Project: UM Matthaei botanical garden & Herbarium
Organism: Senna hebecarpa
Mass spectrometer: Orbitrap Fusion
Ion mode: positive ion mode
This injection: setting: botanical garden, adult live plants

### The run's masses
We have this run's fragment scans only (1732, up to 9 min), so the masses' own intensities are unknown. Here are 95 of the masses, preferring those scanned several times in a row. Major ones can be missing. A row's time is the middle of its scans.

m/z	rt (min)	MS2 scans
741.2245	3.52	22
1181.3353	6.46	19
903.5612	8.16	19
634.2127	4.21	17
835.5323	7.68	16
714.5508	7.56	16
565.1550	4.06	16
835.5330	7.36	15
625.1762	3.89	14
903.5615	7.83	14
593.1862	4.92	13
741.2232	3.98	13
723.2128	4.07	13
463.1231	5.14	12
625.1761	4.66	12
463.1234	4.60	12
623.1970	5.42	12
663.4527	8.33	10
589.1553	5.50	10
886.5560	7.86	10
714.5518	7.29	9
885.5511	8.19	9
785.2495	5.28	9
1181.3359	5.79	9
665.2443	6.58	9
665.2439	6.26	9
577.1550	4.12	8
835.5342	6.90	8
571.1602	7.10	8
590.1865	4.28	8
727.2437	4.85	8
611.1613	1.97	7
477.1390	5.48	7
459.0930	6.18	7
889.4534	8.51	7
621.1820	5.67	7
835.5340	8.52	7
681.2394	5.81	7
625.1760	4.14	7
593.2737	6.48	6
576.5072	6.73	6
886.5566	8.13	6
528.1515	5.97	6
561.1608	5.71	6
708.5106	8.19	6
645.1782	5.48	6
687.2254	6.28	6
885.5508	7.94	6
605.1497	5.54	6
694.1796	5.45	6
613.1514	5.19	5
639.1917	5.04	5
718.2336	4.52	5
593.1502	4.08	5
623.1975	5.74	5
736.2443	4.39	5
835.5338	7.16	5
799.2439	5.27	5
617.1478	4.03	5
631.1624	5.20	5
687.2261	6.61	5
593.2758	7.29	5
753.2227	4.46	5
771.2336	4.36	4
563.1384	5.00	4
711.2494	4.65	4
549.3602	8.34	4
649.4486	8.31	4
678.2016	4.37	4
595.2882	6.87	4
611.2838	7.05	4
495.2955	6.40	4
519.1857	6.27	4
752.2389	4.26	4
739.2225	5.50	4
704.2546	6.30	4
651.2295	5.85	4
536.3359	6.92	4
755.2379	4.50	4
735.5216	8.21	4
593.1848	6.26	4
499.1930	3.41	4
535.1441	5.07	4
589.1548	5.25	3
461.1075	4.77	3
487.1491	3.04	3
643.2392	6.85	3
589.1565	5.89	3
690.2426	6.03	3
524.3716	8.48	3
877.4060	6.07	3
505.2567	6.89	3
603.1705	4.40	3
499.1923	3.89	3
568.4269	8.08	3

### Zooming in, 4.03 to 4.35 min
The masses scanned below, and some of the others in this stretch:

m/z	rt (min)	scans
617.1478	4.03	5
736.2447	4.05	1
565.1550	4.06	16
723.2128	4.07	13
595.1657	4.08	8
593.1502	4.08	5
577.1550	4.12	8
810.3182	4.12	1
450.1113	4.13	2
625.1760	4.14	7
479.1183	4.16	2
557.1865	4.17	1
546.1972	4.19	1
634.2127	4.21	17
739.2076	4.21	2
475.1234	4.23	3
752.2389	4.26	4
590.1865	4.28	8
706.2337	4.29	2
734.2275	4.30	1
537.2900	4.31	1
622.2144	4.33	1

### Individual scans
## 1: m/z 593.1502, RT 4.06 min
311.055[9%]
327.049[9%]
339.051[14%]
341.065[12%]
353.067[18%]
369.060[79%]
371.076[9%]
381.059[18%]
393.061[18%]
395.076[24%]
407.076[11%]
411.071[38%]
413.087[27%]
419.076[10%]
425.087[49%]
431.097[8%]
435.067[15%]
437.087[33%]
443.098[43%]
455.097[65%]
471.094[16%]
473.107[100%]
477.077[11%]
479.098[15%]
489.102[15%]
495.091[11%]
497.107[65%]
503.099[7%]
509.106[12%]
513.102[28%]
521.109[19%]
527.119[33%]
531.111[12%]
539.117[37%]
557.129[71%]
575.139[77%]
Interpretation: Ion C27H29O15+, likely [M+H]+ of C27H28O15; structure open.
Fragment ions: 311.055 C17H11O6+ | 327.049 C17H11O7+ | 339.051 C18H11O7+ | 341.065 C18H13O7+ | 353.067 C19H13O7+ | 369.060 C19H13O8+ | 371.076 C19H15O8+ | 381.059 C20H13O8+ | 395.076 C21H15O8+ | 411.071 C21H15O9+ | 413.087 C21H17O9+ | 425.087 C22H17O9+ | 431.097 C21H19O10+ | 443.098 C22H19O10+ | 455.097 C23H19O10+ | 471.094 C23H19O11+ | 473.107 C23H21O11+ | 479.098 C25H19O10+ | 489.102 C23H21O12+ | 495.091 C25H19O11+ | 497.107 C25H21O11+ | 503.099 C27H19O10+ | 509.106 C26H21O11+ | 513.102 C25H21O12+ | 521.109 C27H21O11+ | 527.119 C26H23O12+ | 531.111 C25H23O13+ loss of C2H6O2 | 539.117 C27H23O12+ loss of 3 H2O | 557.129 C27H25O13+ loss of 2 H2O | 575.139 C27H27O14+ loss of H2O

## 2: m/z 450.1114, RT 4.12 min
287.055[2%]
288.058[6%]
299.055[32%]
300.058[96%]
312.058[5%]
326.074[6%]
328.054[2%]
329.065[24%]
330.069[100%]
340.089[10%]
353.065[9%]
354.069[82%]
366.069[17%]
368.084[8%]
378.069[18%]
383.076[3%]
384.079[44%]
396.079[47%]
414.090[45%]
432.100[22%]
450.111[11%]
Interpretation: Level 4: C21H14F2N7O3+.
Fragment ions: 340.089 C18H12F2N3O2+ | 354.069 C18H10F2N3O3+ loss of C3H4N4 | 366.069 C19H10F2N3O3+ loss of C2H4N4 | 368.084 C19H12F2N3O3+ loss of C2H2N4 | 414.090 C21H10F2N7O+ loss of 2 H2O | 432.100 C21H12F2N7O2+ loss of H2O | 450.111 C21H14F2N7O3+ (precursor)

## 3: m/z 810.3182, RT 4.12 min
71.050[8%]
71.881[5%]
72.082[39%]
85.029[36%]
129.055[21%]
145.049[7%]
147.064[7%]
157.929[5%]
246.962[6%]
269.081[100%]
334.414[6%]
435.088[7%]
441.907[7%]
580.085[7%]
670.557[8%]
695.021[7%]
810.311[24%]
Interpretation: Ion formula probably C38H52NO18+. This ion alone may not settle the call.
Fragment ions: 71.050 C4H7O+ | 72.082 C4H10N+ | 85.029 C4H5O2+ | 129.055 C6H9O3+ | 147.064 C6H11O4+ | 269.081 C16H13O4+ | 435.088 C27H15O6+ | 810.311 C38H52NO18+ (precursor)

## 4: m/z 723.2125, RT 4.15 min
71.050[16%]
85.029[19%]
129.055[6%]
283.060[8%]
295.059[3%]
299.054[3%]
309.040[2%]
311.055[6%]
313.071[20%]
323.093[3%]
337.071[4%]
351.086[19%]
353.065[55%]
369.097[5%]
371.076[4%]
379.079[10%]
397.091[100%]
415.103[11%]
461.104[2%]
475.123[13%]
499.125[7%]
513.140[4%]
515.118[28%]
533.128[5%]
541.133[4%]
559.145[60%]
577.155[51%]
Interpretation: Ion C33H39O18+, likely [M+H]+ of C33H38O18; structure open.
Fragment ions: 71.050 C4H7O+ | 85.029 C4H5O2+ | 129.055 C6H9O3+ | 283.060 C16H11O5+ | 311.055 C17H11O6+ | 313.071 C17H13O6+ | 337.071 C19H13O6+ | 351.086 C20H15O6+ | 353.065 C19H13O7+ | 369.097 C20H17O7+ | 397.091 C21H17O8+ | 415.103 C21H19O9+ | 475.123 C23H23O11+ | 499.125 C25H23O11+ | 513.140 C26H25O11+ | 515.118 C25H23O12+ | 533.128 C25H25O13+ | 541.133 C27H25O12+ | 559.145 C27H27O13+ | 577.155 C27H29O14+

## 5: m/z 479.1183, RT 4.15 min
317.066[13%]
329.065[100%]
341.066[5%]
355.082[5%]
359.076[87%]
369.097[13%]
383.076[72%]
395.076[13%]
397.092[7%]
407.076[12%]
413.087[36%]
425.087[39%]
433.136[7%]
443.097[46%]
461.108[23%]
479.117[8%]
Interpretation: The ion is C22H23O12+.
Fragment ions: 317.066 C16H13O7+ | 329.065 C17H13O7+ | 341.066 C18H13O7+ | 355.082 C19H15O7+ | 359.076 C18H15O8+ | 369.097 C20H17O7+ | 383.076 C20H15O8+ | 395.076 C21H15O8+ | 397.092 C21H17O8+ | 407.076 C22H15O8+ | 413.087 C21H17O9+ | 425.087 C22H17O9+ loss of 3 H2O | 443.097 C22H19O10+ loss of 2 H2O | 461.108 C22H21O11+ loss of H2O | 479.117 C22H23O12+ (precursor)

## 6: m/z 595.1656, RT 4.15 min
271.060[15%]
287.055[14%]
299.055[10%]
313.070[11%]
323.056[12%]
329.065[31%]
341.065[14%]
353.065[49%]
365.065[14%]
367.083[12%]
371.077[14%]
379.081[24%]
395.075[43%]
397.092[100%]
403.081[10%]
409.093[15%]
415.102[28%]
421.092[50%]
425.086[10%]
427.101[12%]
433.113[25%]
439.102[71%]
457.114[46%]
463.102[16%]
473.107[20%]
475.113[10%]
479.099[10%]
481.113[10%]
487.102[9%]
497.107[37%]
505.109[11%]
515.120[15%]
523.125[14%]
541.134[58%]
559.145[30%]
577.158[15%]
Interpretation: The ion is C27H31O15+.
Fragment ions: 271.060 C15H11O5+ | 287.055 C15H11O6+ | 299.055 C16H11O6+ | 313.070 C17H13O6+ | 323.056 C18H11O6+ | 329.065 C17H13O7+ | 341.065 C18H13O7+ | 353.065 C19H13O7+ | 367.083 C20H15O7+ | 371.077 C19H15O8+ | 397.092 C21H17O8+ | 415.102 C21H19O9+ | 427.101 C22H19O9+ | 433.113 C21H21O10+ | 457.114 C23H21O10+ | 463.102 C25H19O9+ | 473.107 C23H21O11+ | 479.099 C25H19O10+ | 481.113 C25H21O10+ | 497.107 C25H21O11+ | 515.120 C25H23O12+ | 523.125 C27H23O11+ | 541.134 C27H25O12+ loss of 3 H2O | 559.145 C27H27O13+ loss of 2 H2O | 577.158 C27H29O14+ loss of H2O

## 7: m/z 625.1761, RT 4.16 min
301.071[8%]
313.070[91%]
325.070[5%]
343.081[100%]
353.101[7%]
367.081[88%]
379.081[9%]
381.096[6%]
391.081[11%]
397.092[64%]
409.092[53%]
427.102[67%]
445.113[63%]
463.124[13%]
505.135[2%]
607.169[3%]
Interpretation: The ion is C28H33O16+.
Fragment ions: 301.071 C16H13O6+ | 313.070 C17H13O6+ | 325.070 C18H13O6+ | 343.081 C18H15O7+ | 353.101 C20H17O6+ | 367.081 C20H15O7+ | 381.096 C21H17O7+ | 397.092 C21H17O8+ | 427.102 C22H19O9+ | 445.113 C22H21O10+ | 463.124 C22H23O11+

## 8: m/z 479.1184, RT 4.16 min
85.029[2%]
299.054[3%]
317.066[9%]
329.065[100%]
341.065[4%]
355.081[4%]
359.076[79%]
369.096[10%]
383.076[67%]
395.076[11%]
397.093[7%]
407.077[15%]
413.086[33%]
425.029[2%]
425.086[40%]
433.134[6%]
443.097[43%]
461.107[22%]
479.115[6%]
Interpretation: The ion is C22H23O12+.
Fragment ions: 317.066 C16H13O7+ | 329.065 C17H13O7+ | 341.065 C18H13O7+ | 359.076 C18H15O8+ | 369.096 C20H17O7+ | 383.076 C20H15O8+ | 395.076 C21H15O8+ | 397.093 C21H17O8+ | 407.077 C22H15O8+ | 413.086 C21H17O9+ | 425.086 C22H17O9+ loss of 3 H2O | 443.097 C22H19O10+ loss of 2 H2O | 461.107 C22H21O11+ loss of H2O | 479.115 C22H23O12+ (precursor)

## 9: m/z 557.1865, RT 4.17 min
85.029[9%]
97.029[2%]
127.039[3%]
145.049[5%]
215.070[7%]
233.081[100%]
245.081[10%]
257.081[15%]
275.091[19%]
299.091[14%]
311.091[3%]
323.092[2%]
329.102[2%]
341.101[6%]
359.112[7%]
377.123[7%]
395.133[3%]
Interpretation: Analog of Torachrysone 8-O-|A-D-glucoside (COc1cc(OC2OC(COC3OC(CO)C(O)C(O)C3O)C(O)C(O)C2O)c2c(O)c(C(C)=O)c(C)cc2c1); mass difference -14.0157, -CH2. That gives C25H32O14 ([M+H]+). Likely change: one CH2 fewer (demethylated form or lower homolog). Treat the relationship as a lead only.
Fragment ions: 85.029 C4H5O2+ | 97.029 C5H5O2+ | 127.039 C6H7O3+ | 145.049 C6H9O4+ | 215.070 C13H11O3+ | 233.081 C13H13O4+ | 245.081 C14H13O4+ | 257.081 C15H13O4+ | 275.091 C15H15O5+ | 299.091 C17H15O5+ | 329.102 C18H17O6+ | 359.112 C19H19O7+ | 377.123 C19H21O8+ | 395.133 C19H23O9+

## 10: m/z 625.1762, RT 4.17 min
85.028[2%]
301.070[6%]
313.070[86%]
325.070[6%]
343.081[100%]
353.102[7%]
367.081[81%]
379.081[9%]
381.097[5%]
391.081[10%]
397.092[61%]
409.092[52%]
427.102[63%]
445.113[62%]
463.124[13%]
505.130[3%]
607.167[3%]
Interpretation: The ion is C28H33O16+.
Fragment ions: 301.070 C16H13O6+ | 313.070 C17H13O6+ | 325.070 C18H13O6+ | 343.081 C18H15O7+ | 353.102 C20H17O6+ | 367.081 C20H15O7+ | 381.097 C21H17O7+ | 397.092 C21H17O8+ | 427.102 C22H19O9+ | 445.113 C22H21O10+ | 463.124 C22H23O11+

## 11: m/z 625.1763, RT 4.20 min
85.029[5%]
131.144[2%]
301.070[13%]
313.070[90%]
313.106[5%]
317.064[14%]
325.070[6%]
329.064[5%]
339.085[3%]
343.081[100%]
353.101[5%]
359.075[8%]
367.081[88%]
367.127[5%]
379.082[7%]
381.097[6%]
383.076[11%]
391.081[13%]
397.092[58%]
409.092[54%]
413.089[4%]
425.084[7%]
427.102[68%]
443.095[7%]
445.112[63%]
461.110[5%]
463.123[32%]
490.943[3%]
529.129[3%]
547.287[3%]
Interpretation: The ion is C28H33O16+. Class: Flavonoids.
Fragment ions: 85.029 C4H5O2+ | 301.070 C16H13O6+ | 313.070 C17H13O6+ | 313.106 C18H17O5+ | 317.064 C16H13O7+ | 325.070 C18H13O6+ | 343.081 C18H15O7+ | 353.101 C20H17O6+ | 359.075 C18H15O8+ | 367.081 C20H15O7+ | 381.097 C21H17O7+ | 383.076 C20H15O8+ | 397.092 C21H17O8+ | 427.102 C22H19O9+ | 445.112 C22H21O10+ | 461.110 C22H21O11+ | 463.123 C22H23O11+

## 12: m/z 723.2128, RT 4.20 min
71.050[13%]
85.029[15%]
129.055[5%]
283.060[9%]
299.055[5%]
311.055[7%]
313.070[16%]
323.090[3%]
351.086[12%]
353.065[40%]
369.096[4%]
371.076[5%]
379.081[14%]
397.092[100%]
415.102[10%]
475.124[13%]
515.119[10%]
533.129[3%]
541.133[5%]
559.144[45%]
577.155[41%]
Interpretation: Ion C33H39O18+, likely [M+H]+ of C33H38O18; structure open.
Fragment ions: 71.050 C4H7O+ | 85.029 C4H5O2+ | 129.055 C6H9O3+ | 283.060 C16H11O5+ | 299.055 C16H11O6+ | 311.055 C17H11O6+ | 313.070 C17H13O6+ | 351.086 C20H15O6+ | 353.065 C19H13O7+ | 369.096 C20H17O7+ | 371.076 C19H15O8+ | 379.081 C21H15O7+ | 397.092 C21H17O8+ | 415.102 C21H19O9+ | 475.124 C23H23O11+ | 515.119 C25H23O12+ | 541.133 C27H25O12+ | 559.144 C27H27O13+ | 577.155 C27H29O14+

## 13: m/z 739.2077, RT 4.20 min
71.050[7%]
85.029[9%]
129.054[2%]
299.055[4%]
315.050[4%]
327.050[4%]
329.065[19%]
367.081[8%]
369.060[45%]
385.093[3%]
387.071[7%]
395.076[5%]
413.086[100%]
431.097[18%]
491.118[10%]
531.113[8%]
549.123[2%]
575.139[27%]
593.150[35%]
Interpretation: Ion C33H39O19+, likely [M+H]+ of C33H38O19; structure open.
Fragment ions: 71.050 C4H7O+ | 85.029 C4H5O2+ | 315.050 C16H11O7+ | 329.065 C17H13O7+ | 367.081 C20H15O7+ | 369.060 C19H13O8+ | 387.071 C19H15O9+ | 395.076 C21H15O8+ | 413.086 C21H17O9+ | 431.097 C21H19O10+ | 491.118 C23H23O12+ | 531.113 C25H23O13+ | 575.139 C27H27O14+ | 593.150 C27H29O15+

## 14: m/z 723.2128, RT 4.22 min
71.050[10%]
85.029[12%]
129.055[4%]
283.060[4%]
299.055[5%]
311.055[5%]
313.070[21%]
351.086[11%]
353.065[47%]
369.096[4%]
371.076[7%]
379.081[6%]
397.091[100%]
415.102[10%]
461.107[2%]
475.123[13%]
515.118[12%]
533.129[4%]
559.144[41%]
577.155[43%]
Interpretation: Ion C33H39O18+, likely [M+H]+ of C33H38O18; structure open.
Fragment ions: 71.050 C4H7O+ | 85.029 C4H5O2+ | 129.055 C6H9O3+ | 283.060 C16H11O5+ | 299.055 C16H11O6+ | 311.055 C17H11O6+ | 313.070 C17H13O6+ | 351.086 C20H15O6+ | 353.065 C19H13O7+ | 369.096 C20H17O7+ | 371.076 C19H15O8+ | 379.081 C21H15O7+ | 397.091 C21H17O8+ | 415.102 C21H19O9+ | 475.123 C23H23O11+ | 515.118 C25H23O12+ | 559.144 C27H27O13+ | 577.155 C27H29O14+

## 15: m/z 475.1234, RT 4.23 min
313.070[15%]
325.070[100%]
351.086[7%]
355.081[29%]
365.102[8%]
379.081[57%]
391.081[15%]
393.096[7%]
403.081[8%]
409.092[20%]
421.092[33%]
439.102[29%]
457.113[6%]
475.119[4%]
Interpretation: The ion is C23H23O11+.
Fragment ions: 313.070 C17H13O6+ | 325.070 C18H13O6+ | 351.086 C20H15O6+ | 355.081 C19H15O7+ | 365.102 C21H17O6+ | 379.081 C21H15O7+ | 391.081 C22H15O7+ | 393.096 C22H17O7+ | 403.081 C23H15O7+ | 409.092 C22H17O8+ | 421.092 C23H17O8+ loss of 3 H2O | 439.102 C23H19O9+ loss of 2 H2O | 457.113 C23H21O10+ loss of H2O | 475.119 C23H23O11+ (precursor)

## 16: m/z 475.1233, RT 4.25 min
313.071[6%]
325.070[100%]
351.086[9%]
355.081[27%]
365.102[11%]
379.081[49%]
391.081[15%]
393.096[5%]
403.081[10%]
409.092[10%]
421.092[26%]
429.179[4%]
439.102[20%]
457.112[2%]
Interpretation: The ion is C23H23O11+.
Fragment ions: 313.071 C17H13O6+ | 325.070 C18H13O6+ | 351.086 C20H15O6+ | 355.081 C19H15O7+ | 365.102 C21H17O6+ | 379.081 C21H15O7+ | 391.081 C22H15O7+ | 393.096 C22H17O7+ | 403.081 C23H15O7+ | 409.092 C22H17O8+ | 421.092 C23H17O8+ loss of 3 H2O | 439.102 C23H19O9+ loss of 2 H2O

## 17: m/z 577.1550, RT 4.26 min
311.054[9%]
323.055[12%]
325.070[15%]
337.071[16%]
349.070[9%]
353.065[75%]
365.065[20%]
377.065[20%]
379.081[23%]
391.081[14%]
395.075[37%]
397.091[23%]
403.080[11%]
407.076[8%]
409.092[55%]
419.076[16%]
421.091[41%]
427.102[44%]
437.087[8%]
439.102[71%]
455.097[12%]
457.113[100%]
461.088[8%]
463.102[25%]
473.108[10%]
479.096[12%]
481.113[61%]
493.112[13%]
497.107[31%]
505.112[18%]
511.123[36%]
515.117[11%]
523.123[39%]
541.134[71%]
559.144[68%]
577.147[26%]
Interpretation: The ion is C27H29O14+.
Chance of each structure for C27H30O15 [M+H-H2O]+: Vicenin 2, O=c1cc(-c2ccc(O)cc2)oc2c(C3OC(CO)C(O)C(O)C3O)c(O)c(C3OC(CO)C(O)C(O)C3O)c(O)c12 0.20 | O=c1c(-c2ccc(O)cc2)coc2c(C3OC(CO)C(O)C(O)C3O)c(O)c(C3OC(CO)C(O)C(O)C3O)c(O)c12 0.06 | something else 0.74
Fragment ions: 311.054 C17H11O6+ | 323.055 C18H11O6+ | 325.070 C18H13O6+ | 337.071 C19H13O6+ | 349.070 C20H13O6+ | 353.065 C19H13O7+ | 365.065 C20H13O7+ | 379.081 C21H15O7+ | 395.075 C21H15O8+ | 397.091 C21H17O8+ | 409.092 C22H17O8+ | 427.102 C22H19O9+ | 439.102 C23H19O9+ | 455.097 C23H19O10+ | 457.113 C23H21O10+ | 461.088 C25H17O9+ | 463.102 C25H19O9+ | 473.108 C23H21O11+ | 479.096 C25H19O10+ | 481.113 C25H21O10+ | 493.112 C26H21O10+ | 497.107 C25H21O11+ | 505.112 C27H21O10+ | 511.123 C26H23O11+ | 515.117 C25H23O12+ loss of C2H6O2 | 523.123 C27H23O11+ loss of 3 H2O | 541.134 C27H25O12+ loss of 2 H2O | 559.144 C27H27O13+ loss of H2O

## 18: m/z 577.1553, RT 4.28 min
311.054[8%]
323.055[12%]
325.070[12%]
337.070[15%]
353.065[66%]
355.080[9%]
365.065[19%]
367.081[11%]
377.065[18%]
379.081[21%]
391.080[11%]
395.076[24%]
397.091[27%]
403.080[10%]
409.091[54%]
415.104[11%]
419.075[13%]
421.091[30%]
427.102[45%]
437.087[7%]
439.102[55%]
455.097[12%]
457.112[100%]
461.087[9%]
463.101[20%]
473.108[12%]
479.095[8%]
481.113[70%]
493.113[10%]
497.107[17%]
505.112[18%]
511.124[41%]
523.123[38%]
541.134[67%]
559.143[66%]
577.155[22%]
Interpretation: The ion is C27H29O14+.
Fragment ions: 311.054 C17H11O6+ | 323.055 C18H11O6+ | 325.070 C18H13O6+ | 337.070 C19H13O6+ | 353.065 C19H13O7+ | 365.065 C20H13O7+ | 367.081 C20H15O7+ | 379.081 C21H15O7+ | 395.076 C21H15O8+ | 397.091 C21H17O8+ | 409.091 C22H17O8+ | 415.104 C21H19O9+ | 427.102 C22H19O9+ | 439.102 C23H19O9+ | 455.097 C23H19O10+ | 457.112 C23H21O10+ | 461.087 C25H17O9+ | 463.101 C25H19O9+ | 473.108 C23H21O11+ | 481.113 C25H21O10+ | 493.113 C26H21O10+ | 497.107 C25H21O11+ | 505.112 C27H21O10+ | 511.124 C26H23O11+ | 523.123 C27H23O11+ loss of 3 H2O | 541.134 C27H25O12+ loss of 2 H2O | 559.143 C27H27O13+ loss of H2O | 577.155 C27H29O14+ (precursor)

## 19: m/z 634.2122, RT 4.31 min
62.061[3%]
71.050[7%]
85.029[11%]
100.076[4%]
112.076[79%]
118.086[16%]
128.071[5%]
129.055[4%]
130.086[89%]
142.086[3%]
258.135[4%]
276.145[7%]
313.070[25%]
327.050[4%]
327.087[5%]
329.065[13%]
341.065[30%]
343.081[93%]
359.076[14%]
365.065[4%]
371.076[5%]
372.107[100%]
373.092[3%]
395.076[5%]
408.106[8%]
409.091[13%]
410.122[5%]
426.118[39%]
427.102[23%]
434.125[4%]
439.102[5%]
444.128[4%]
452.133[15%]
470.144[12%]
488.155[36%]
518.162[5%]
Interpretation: Ion C30H36NO14+, likely [M+H]+ of C30H35NO14; structure open.
Fragment ions: 71.050 C4H7O+ | 85.029 C4H5O2+ | 112.076 C6H10NO+ | 118.086 C5H12NO2+ | 128.071 C6H10NO2+ | 129.055 C6H9O3+ | 130.086 C6H12NO2+ | 276.145 C12H22NO6+ | 313.070 C17H13O6+ | 327.050 C17H11O7+ | 327.087 C18H15O6+ | 329.065 C17H13O7+ | 341.065 C18H13O7+ | 343.081 C18H15O7+ | 359.076 C18H15O8+ | 371.076 C19H15O8+ | 372.107 C19H18NO7+ | 395.076 C21H15O8+ | 409.091 C22H17O8+ | 410.122 C22H20NO7+ | 426.118 C22H20NO8+ | 427.102 C22H19O9+ | 439.102 C23H19O9+ | 444.128 C22H22NO9+ | 452.133 C24H22NO8+ | 470.144 C24H24NO9+ | 488.155 C24H26NO10+

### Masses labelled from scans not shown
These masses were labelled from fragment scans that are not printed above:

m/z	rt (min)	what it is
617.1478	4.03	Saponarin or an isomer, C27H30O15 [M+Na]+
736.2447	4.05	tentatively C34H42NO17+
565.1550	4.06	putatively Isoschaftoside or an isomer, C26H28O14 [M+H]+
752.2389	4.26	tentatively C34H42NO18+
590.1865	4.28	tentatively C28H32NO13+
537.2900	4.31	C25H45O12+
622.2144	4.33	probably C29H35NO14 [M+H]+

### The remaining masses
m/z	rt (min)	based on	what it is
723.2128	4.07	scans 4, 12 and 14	probably C33H38O18 [M+H]+
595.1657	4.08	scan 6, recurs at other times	C27H31O15+ (perhaps background, or a peak's tail)
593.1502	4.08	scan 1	probably C27H28O15 [M+H]+
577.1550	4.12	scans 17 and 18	C27H29O14+
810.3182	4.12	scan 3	tentatively C38H52NO18+
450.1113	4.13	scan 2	C21H14F2N7O3+
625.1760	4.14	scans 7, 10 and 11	C28H33O16+
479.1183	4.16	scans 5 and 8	C22H23O12+
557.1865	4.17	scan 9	probably C25H32O14 [M+H]+
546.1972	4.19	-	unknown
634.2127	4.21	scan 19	probably C30H35NO14 [M+H]+
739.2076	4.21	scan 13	probably C33H38O19 [M+H]+
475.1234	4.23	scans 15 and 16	C23H23O11+
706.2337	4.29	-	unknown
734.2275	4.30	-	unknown